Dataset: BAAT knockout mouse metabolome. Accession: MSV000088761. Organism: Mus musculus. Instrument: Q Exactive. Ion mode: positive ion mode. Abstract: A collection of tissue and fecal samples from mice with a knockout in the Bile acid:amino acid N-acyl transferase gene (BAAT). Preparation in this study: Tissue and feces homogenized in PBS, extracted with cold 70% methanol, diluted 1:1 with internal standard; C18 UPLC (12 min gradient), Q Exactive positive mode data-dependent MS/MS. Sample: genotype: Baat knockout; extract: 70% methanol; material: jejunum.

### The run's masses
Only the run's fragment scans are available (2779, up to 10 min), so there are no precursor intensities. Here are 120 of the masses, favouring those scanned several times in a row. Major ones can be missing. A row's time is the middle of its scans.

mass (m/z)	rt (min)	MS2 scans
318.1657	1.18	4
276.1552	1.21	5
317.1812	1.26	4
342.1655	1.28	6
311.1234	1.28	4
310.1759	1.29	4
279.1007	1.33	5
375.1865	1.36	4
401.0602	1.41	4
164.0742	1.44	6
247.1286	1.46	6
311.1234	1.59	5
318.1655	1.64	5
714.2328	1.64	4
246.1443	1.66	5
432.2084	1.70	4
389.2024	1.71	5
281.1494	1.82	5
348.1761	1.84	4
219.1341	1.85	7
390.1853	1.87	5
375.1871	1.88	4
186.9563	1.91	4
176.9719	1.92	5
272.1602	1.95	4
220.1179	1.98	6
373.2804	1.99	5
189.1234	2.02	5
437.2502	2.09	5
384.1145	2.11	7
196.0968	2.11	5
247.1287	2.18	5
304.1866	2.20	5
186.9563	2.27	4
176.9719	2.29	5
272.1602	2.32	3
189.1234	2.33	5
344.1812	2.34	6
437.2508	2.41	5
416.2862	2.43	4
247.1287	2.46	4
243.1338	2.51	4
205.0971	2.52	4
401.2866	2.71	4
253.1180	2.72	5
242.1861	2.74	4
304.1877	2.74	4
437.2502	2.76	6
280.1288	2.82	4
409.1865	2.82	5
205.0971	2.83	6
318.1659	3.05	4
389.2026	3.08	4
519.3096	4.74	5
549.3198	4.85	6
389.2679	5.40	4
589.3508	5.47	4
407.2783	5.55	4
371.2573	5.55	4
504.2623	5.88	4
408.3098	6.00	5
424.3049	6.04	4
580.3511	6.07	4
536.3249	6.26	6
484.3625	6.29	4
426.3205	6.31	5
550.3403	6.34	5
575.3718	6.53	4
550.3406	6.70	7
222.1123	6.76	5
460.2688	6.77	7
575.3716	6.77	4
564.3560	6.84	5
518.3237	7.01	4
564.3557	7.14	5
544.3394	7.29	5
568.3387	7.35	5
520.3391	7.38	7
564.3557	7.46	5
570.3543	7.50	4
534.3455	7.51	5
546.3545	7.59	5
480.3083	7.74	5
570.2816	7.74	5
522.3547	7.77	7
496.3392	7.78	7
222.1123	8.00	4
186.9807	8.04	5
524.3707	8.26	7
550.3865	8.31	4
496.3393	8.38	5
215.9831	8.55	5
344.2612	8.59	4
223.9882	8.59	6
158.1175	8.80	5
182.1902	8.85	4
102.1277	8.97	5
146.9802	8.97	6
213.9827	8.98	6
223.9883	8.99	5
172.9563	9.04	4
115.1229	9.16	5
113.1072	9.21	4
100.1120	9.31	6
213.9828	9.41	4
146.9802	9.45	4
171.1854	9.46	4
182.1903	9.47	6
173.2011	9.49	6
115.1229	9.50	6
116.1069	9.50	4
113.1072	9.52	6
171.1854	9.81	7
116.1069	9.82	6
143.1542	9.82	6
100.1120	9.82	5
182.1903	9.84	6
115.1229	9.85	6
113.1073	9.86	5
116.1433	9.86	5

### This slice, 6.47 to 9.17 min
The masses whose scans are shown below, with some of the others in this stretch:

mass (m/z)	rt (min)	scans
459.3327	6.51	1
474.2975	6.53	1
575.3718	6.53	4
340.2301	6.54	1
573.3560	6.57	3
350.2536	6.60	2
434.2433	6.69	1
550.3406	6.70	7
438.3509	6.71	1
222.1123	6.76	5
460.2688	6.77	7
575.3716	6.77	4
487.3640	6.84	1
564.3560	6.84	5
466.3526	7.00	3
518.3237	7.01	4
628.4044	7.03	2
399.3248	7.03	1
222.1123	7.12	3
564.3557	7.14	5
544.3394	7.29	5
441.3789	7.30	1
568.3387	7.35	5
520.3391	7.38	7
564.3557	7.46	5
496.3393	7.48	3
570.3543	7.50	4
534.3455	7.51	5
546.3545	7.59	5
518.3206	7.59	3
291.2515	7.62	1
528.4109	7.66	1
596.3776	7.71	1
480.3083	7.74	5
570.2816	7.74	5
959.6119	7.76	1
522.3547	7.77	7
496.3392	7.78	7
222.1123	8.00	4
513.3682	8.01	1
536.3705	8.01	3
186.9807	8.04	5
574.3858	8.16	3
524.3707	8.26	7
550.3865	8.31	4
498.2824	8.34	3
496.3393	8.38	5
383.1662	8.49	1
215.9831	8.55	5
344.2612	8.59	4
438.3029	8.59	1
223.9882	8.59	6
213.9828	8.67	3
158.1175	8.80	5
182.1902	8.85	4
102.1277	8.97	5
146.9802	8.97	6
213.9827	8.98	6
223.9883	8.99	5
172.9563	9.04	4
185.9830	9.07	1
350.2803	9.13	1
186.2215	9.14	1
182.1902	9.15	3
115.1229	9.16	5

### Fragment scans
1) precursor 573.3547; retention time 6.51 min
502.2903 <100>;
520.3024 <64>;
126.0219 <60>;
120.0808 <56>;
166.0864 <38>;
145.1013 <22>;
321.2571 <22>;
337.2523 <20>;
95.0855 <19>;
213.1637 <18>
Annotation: C29H53N2O7S+; most likely C29H49NO7S as [M+NH4]+. No structure assigned. Class: Steroids and steroid derivatives.
Peak assignments:
- 95.0855 C7H11+
- 120.0808 C8H10N+
- 126.0219 C2H8NO3S+
- 145.1013 C11H13+
- 166.0864 C9H12NO2+
- 213.1637 C16H21+
- 321.2571 C16H37N2O2S+
- 337.2523 C16H37N2O3S+

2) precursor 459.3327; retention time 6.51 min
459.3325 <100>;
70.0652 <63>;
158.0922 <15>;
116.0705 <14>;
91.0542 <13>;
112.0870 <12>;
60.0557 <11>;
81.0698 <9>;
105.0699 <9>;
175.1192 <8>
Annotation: [M+H]+ of C26H42N4O3. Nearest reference: FA 20:5 amide of arginine; the fit is partial. Compound class: N-acyl amide.
Peak assignments:
- 70.0652 C4H8N+
- 81.0698 C6H9+
- 91.0542 C7H7+
- 105.0699 C8H9+
- 112.0870 C5H10N3+
- 116.0705 C5H10NO2+
- 158.0922 C6H12N3O2+
- 175.1192 C6H15N4O2+
- 459.3325 C26H43N4O3+ precursor

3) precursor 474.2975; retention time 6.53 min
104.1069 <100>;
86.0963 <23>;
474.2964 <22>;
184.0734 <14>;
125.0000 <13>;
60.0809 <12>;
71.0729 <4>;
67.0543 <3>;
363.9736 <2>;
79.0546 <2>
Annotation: Tentative composition C24H45NO6P+. Class: Glycerophospholipids.
Peak assignments:
- 60.0809 C3H10N+
- 86.0963 C5H12N+
- 104.1069 C5H14NO+
- 125.0000 C2H6O4P+
- 184.0734 C5H15NO4P+
- 474.2964 C24H45NO6P+ precursor

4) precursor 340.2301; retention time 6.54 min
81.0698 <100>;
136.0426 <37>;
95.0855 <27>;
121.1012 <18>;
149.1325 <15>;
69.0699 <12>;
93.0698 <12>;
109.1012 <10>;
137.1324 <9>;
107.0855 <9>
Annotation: [M+H]+ of C19H33NO2S, probably S-[(2E,6E)-farnesyl]-cysteine methyl ester, COC(=O)C(N)CSCC=C(C)CCC=C(C)CCC=C(C)C. Class: Prenol lipids.
Peak assignments:
- 69.0699 C5H9+
- 81.0698 C6H9+
- 93.0698 C7H9+
- 95.0855 C7H11+
- 107.0855 C8H11+
- 109.1012 C8H13+
- 121.1012 C9H13+
- 136.0426 C4H10NO2S+
- 137.1324 C10H17+
- 149.1325 C11H17+
Candidates for C19H33NO2S [M+H]+, with the chance of each:
- S-[(2E,6E)-farnesyl]-cysteine methyl ester, COC(=O)C(N)CSCC=C(C)CCC=C(C)CCC=C(C)C, p=0.77
- other, p=0.23

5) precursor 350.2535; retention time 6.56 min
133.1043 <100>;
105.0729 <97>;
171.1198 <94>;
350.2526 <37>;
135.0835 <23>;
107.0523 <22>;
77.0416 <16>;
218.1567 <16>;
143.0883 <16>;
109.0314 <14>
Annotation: Tentative composition C17H36NO6+. Another ion of the same compound would help confirm this. Some main peaks are unassigned, so the spectrum may be mixed.

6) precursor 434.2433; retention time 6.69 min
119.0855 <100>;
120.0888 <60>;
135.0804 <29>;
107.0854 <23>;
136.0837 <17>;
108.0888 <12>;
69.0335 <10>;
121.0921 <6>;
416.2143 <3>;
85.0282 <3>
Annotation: Candidate ion formulas, none certain: C26H32N3O3+, score 0.87. Top candidate: [M+H]+ of C26H31N3O3. Assuming C26H32N3O3+: assigned ions: 135.0804 C9H11O+, 119.0855 C9H11+, 107.0854 C8H11+, 69.0335 C4H5O+.

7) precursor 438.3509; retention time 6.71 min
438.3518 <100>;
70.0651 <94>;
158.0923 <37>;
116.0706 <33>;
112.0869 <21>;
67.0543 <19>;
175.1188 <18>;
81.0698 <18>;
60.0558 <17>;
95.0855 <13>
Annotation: Tentative composition C24H45N4O3+. The selected precursor is its M+1 isotope peak.

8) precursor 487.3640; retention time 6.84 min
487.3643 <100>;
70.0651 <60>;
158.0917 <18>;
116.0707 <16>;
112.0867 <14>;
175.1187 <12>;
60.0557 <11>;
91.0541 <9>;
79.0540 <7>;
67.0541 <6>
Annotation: FA 22:5 amide of arginine, C28H46N4O3, [M+H]+ (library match). Double-bond position and branching are not determined. Compound class: N-acyl amide.
Peak assignments:
- 67.0541 C5H7+
- 70.0651 C4H8N+
- 79.0540 C6H7+
- 91.0541 C7H7+
- 112.0867 C5H10N3+
- 116.0707 C5H10NO2+
- 158.0917 C6H12N3O2+
- 175.1187 C6H15N4O2+
- 487.3643 C28H47N4O3+ precursor

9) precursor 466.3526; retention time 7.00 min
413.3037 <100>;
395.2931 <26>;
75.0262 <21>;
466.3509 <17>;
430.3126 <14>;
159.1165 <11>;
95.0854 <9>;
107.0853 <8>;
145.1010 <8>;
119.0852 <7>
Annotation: The ion is C27H48NO5+. Class: Steroids and steroid derivatives.
Peak assignments:
- 95.0854 C7H11+
- 107.0853 C8H11+
- 119.0852 C9H11+
- 145.1010 C11H13+
- 159.1165 C12H15+
- 395.2931 C27H39O2+
- 413.3037 C27H41O3+ (2 H2O + NH3 lost)
- 466.3509 C27H48NO5+ precursor

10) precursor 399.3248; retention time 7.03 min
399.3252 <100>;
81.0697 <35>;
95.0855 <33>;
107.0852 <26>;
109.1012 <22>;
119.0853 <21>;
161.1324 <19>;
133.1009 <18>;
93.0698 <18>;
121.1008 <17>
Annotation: C27H43O2+; most likely C27H46O4 as [M+H-2H2O]+. No structure assigned. Class: Steroids and steroid derivatives.
Peak assignments:
- 81.0697 C6H9+
- 93.0698 C7H9+
- 95.0855 C7H11+
- 107.0852 C8H11+
- 109.1012 C8H13+
- 119.0853 C9H11+
- 121.1008 C9H13+
- 133.1009 C10H13+
- 161.1324 C12H17+
- 399.3252 C27H43O2+ precursor
Candidates, with the chance of each:
- 3beta,7beta-Dihydroxy-5beta-cholestan-26-oic acid, CC(CCCC(C)C1CCC2C3C(O)CC4CC(O)CCC4(C)C3CCC12C)C(=O)O as [M+H-2H2O]+, p=0.21
- 3-hydroxy-5-cholestenoic acid, CC(CCCC(C)C1CCC2C3CC=C4CC(O)CCC4(C)C3CCC12C)C(=O)O as [M+H-H2O]+, p=0.20
- other, p=0.59

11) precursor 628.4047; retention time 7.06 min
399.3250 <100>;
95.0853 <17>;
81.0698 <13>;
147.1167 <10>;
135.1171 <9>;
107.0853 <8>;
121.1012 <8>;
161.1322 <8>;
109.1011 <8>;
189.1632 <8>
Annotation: C33H58NO10+; most likely C33H54O10 as [M+NH4]+. No structure assigned. Class: Steroids and steroid derivatives.
Peak assignments:
- 81.0698 C6H9+
- 95.0853 C7H11+
- 107.0853 C8H11+
- 109.1011 C8H13+
- 121.1012 C9H13+
- 135.1171 C10H15+
- 147.1167 C11H15+
- 161.1322 C12H17+
- 189.1632 C14H21+
- 399.3250 C27H43O2+

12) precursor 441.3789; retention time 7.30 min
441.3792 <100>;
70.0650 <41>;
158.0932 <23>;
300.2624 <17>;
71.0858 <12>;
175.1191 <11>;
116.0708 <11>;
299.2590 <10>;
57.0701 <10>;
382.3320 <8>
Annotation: [M+H]+ of C24H48N4O3; a weak lead is CCCCCCCCCCCCCCCCCC(=O)NC(CCCN=C(N)N)C(=O)O or something close to it. Class: Carboxylic acids and derivatives.
Peak assignments:
- 57.0701 C4H9+
- 70.0650 C4H8N+
- 71.0858 C5H11+
- 116.0708 C5H10NO2+
- 158.0932 C6H12N3O2+
- 175.1191 C6H15N4O2+
- 299.2590 C18H35O3+
- 382.3320 C23H44NO3+ (CH5N3 lost)
- 441.3792 C24H49N4O3+ precursor
Candidates for C24H48N4O3 [M+H]+, with the chance of each:
- CCCCCCCCCCCCCCCCCC(=O)NC(CCCN=C(N)N)C(=O)O, p=0.25
- other, p=0.75

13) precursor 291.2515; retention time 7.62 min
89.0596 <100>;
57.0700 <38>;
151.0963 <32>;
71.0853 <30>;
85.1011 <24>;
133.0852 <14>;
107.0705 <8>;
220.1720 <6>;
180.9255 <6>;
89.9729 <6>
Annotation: [M+H]+ of C16H34O4; a weak lead is 2-[2-(2-decoxyethoxy)ethoxy]ethanol, CCCCCCCCCCOCCOCCOCCO or something close to it. Class: Organooxygen compounds.
Peak assignments:
- 57.0700 C4H9+
- 71.0853 C5H11+
- 85.1011 C6H13+
- 107.0705 C4H11O3+
- 151.0963 C6H15O4+

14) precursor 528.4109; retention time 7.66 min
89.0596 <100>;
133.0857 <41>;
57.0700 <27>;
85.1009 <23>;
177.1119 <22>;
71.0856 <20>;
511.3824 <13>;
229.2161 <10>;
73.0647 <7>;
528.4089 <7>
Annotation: [M+NH4]+ of C26H54O9; probably CCCCCCCCCCOCCOCCOCCOCCOCCOCCOCCOCCO or a near isomer. Class: Organooxygen compounds.
Peak assignments:
- 57.0700 C4H9+
- 71.0856 C5H11+
- 73.0647 C4H9O+
- 85.1009 C6H13+
- 89.0596 C4H9O2+
- 133.0857 C6H13O3+
- 177.1119 C8H17O4+
- 229.2161 C14H29O2+
- 511.3824 C26H55O9+ (NH3 lost)
- 528.4089 C26H58NO9+ precursor

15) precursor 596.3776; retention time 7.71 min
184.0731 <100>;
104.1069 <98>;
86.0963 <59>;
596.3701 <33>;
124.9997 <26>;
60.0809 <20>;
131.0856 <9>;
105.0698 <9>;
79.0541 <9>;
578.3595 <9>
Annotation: Candidate ion formulas, none certain: C32H54NO9+, score 0.51. Assuming C32H54NO9+: peaks explained: 131.0856 C10H11+, 105.0698 C8H9+, 79.0541 C6H7+.

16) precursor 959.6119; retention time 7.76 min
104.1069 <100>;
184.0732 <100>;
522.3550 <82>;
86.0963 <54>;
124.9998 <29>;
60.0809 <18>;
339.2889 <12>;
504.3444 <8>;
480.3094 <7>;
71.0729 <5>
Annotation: The ion is C46H93N2O14P2+. This scan alone may not settle the call.
Peak assignments:
- 60.0809 C3H10N+
- 86.0963 C5H12N+
- 104.1069 C5H14NO+
- 124.9998 C2H6O4P+
- 184.0732 C5H15NO4P+
- 339.2889 C21H39O3+
- 504.3444 C26H51NO6P+

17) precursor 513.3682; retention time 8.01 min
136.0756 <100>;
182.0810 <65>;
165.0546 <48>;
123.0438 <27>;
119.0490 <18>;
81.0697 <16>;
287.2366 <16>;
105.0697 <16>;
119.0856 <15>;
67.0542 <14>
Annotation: C31H49N2O4+; most likely C31H45NO4 as [M+NH4]+. No structure assigned. Class: Carboxylic acids and derivatives.
Peak assignments:
- 67.0542 C5H7+
- 81.0697 C6H9+
- 105.0697 C8H9+
- 119.0490 C8H7O+
- 119.0856 C9H11+
- 123.0438 C7H7O2+
- 136.0756 C8H10NO+
- 165.0546 C9H9O3+
- 182.0810 C9H12NO3+
- 287.2366 C20H31O+

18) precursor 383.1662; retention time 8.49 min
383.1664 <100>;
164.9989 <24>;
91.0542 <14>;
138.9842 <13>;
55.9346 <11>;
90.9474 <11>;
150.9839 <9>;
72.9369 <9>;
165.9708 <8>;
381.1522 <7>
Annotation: By mass alone: 91.0542 C7H7+.

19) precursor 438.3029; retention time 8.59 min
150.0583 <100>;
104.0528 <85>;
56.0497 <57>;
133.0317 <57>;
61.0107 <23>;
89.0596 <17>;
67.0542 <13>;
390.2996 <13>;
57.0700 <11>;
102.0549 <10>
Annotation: Probably FA 20:3 amide of methionine, C25H43NO3S, as [M+H]+.
Peak assignments:
- 56.0497 C3H6N+
- 57.0700 C4H9+
- 61.0107 C2H5S+
- 67.0542 C5H7+
- 102.0549 C4H8NO2+
- 104.0528 C4H10NS+
- 133.0317 C5H9O2S+
- 150.0583 C5H12NO2S+
- 390.2996 C24H40NO3+ (CH4S lost)

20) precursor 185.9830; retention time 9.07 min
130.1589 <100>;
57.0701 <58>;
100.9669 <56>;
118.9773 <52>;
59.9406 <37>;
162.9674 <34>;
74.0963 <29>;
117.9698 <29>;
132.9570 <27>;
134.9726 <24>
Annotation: Reads as inorganic or metal-containing ion.

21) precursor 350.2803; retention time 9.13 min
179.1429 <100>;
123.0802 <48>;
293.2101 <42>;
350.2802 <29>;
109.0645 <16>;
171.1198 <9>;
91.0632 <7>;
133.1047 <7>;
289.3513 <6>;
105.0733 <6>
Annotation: By mass alone: 123.0802 C8H11O+, 109.0645 C7H9O+. Candidate ion formulas, none certain: C20H36N3O2+, score 0.38.

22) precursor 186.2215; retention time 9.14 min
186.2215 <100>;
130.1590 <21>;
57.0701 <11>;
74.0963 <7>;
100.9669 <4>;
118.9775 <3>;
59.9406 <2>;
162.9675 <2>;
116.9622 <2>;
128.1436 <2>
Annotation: The ion is C12H28N+. Class: Organonitrogen compounds. This scan alone may not settle the call.
Peak assignments:
- 57.0701 C4H9+
- 74.0963 C4H12N+
- 128.1436 C8H18N+ (C4H10 lost)
- 130.1590 C8H20N+ (C4H8 lost)
- 186.2215 C12H28N+ precursor

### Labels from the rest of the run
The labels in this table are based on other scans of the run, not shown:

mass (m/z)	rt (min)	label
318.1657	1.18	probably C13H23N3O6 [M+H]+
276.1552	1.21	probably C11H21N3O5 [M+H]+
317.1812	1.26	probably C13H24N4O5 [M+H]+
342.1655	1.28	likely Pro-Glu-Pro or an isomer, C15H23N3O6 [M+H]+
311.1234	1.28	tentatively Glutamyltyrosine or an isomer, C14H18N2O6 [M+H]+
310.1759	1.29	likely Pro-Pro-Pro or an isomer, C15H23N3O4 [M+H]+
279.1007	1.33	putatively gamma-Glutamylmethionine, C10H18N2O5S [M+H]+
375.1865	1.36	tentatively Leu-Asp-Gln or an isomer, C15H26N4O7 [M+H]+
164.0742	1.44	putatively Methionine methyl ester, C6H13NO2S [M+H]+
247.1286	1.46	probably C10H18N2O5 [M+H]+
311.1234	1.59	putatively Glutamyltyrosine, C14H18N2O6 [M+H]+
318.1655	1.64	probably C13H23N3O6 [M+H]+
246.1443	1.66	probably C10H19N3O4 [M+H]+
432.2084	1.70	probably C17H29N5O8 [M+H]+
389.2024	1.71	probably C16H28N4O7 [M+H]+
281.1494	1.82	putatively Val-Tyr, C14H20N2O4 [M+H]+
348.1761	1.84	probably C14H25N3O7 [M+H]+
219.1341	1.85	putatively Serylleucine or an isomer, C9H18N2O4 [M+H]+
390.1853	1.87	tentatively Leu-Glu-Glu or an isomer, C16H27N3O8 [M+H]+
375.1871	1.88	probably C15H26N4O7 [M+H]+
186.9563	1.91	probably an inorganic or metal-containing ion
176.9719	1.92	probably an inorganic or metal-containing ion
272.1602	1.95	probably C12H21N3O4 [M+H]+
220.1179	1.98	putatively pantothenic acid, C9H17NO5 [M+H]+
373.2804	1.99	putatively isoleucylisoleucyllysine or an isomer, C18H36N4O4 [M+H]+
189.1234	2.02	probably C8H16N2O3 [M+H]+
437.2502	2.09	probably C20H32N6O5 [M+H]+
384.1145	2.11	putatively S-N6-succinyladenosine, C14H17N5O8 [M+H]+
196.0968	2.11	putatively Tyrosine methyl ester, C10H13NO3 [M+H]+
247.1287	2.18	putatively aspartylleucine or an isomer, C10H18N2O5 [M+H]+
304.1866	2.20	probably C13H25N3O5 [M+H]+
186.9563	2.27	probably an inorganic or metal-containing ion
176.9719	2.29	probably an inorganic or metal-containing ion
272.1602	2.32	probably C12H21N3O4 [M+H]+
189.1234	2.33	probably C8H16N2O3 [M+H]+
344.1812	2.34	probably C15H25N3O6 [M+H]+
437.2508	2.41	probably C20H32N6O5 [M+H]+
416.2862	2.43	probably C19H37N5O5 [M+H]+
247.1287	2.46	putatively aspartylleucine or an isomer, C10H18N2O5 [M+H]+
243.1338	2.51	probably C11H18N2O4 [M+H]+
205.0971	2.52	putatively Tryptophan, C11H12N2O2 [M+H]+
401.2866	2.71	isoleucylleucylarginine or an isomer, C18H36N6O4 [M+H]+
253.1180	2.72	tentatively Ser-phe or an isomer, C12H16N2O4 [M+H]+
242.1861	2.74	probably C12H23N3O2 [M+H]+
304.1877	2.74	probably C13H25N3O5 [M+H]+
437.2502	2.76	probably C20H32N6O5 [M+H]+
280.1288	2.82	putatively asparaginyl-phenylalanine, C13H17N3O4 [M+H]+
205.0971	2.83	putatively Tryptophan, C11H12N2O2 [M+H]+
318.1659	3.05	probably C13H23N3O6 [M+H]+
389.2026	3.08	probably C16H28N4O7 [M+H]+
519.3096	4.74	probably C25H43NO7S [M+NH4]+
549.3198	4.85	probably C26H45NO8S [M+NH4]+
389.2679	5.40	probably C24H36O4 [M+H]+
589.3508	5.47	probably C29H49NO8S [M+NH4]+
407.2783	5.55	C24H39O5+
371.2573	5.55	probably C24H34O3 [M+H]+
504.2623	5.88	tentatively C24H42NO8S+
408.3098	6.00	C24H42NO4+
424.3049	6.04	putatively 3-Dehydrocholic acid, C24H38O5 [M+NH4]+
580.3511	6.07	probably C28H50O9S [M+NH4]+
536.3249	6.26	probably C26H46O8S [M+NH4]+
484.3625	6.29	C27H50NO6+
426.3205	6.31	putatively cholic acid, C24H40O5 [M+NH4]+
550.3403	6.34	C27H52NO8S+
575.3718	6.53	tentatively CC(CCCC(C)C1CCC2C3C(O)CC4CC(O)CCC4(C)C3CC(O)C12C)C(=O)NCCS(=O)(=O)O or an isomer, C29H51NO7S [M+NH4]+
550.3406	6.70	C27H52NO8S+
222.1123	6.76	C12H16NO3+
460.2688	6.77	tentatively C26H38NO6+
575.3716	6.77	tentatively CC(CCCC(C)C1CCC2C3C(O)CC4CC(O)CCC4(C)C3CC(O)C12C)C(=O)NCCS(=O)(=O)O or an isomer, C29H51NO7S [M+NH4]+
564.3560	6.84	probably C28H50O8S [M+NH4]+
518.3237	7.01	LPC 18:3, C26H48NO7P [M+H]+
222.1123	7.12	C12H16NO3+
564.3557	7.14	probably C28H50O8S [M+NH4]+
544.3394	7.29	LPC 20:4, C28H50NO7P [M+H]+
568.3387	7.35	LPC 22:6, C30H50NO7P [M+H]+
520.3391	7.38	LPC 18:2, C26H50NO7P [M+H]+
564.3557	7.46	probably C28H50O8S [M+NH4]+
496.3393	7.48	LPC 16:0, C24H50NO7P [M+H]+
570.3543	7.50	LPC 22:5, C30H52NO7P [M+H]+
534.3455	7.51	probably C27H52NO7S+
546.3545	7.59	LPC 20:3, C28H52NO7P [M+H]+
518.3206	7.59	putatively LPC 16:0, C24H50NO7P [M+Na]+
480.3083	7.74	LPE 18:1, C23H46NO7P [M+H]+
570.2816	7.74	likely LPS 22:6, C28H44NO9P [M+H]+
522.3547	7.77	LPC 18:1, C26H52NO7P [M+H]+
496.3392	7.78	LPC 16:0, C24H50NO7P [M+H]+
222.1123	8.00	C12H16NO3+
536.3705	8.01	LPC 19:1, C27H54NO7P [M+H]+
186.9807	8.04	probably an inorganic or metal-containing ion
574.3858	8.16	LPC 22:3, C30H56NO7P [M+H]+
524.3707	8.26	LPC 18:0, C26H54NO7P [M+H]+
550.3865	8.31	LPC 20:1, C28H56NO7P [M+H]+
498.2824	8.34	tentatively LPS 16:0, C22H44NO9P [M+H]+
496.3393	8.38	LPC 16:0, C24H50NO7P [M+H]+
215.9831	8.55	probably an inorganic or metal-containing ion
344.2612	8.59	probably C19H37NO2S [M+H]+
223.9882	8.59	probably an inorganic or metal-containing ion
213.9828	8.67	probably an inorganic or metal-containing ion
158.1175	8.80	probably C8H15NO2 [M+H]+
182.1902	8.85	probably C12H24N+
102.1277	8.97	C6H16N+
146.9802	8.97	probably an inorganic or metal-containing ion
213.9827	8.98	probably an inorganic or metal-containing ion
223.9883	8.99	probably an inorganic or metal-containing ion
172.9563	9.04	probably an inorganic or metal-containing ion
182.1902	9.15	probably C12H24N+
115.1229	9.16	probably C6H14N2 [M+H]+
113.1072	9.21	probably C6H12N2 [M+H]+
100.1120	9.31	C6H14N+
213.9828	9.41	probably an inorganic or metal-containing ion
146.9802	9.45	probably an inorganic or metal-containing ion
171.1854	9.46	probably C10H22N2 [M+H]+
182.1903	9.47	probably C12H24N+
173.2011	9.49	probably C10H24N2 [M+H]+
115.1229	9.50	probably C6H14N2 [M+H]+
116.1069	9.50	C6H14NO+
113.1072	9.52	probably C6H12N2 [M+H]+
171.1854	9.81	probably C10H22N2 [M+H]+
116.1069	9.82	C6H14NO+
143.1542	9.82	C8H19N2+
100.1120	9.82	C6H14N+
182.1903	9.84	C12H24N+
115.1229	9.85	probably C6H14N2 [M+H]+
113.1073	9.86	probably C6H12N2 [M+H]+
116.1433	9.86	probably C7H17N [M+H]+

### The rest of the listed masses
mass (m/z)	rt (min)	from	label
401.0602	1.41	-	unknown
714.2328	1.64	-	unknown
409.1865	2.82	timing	probably [2M+H]+ of the molecule that gives 205.0971 (putatively Tryptophan)
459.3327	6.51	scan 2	tentatively FA 20:5 amide of arginine or an isomer, C26H42N4O3 [M+H]+
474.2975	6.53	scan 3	tentatively C24H45NO6P+
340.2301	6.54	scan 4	likely S-[(2E,6E)-farnesyl]-cysteine methyl ester, C19H33NO2S [M+H]+
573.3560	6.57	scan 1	probably C29H49NO7S [M+NH4]+
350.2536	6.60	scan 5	tentatively C17H36NO6+ (the spectrum may be mixed)
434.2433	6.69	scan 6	unknown
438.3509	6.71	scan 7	perhaps an isotope peak of C24H45N4O3+
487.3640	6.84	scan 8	putatively FA 22:5 amide of arginine, C28H46N4O3 [M+H]+
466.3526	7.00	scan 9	C27H48NO5+
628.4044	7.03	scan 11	probably C33H54O10 [M+NH4]+
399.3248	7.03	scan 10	probably C27H46O4 [M+H-2H2O]+
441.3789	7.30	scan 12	tentatively CCCCCCCCCCCCCCCCCC(=O)NC(CCCN=C(N)N)C(=O)O or an isomer, C24H48N4O3 [M+H]+
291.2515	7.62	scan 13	tentatively 2-[2-(2-decoxyethoxy)ethoxy]ethanol or an isomer, C16H34O4 [M+H]+, usually a lab contaminant
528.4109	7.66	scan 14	likely CCCCCCCCCCOCCOCCOCCOCCOCCOCCOCCOCCO or an isomer, C26H54O9 [M+NH4]+, usually a lab contaminant
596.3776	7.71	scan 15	unknown
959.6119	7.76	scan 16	probably C46H93N2O14P2+
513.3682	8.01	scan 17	probably C31H45NO4 [M+NH4]+
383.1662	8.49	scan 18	unknown
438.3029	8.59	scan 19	likely FA 20:3 amide of methionine, C25H43NO3S [M+H]+
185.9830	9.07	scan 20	probably an inorganic or metal-containing ion
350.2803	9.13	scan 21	unknown
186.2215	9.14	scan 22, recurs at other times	probably C12H28N+ (perhaps background, or a peak's tail)

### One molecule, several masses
- At 2.83 min, 2 masses probably come from one molecule, putatively Tryptophan (C11H12N2O2): 205.0971 [M+H]+ and 409.1865 [2M+H]+.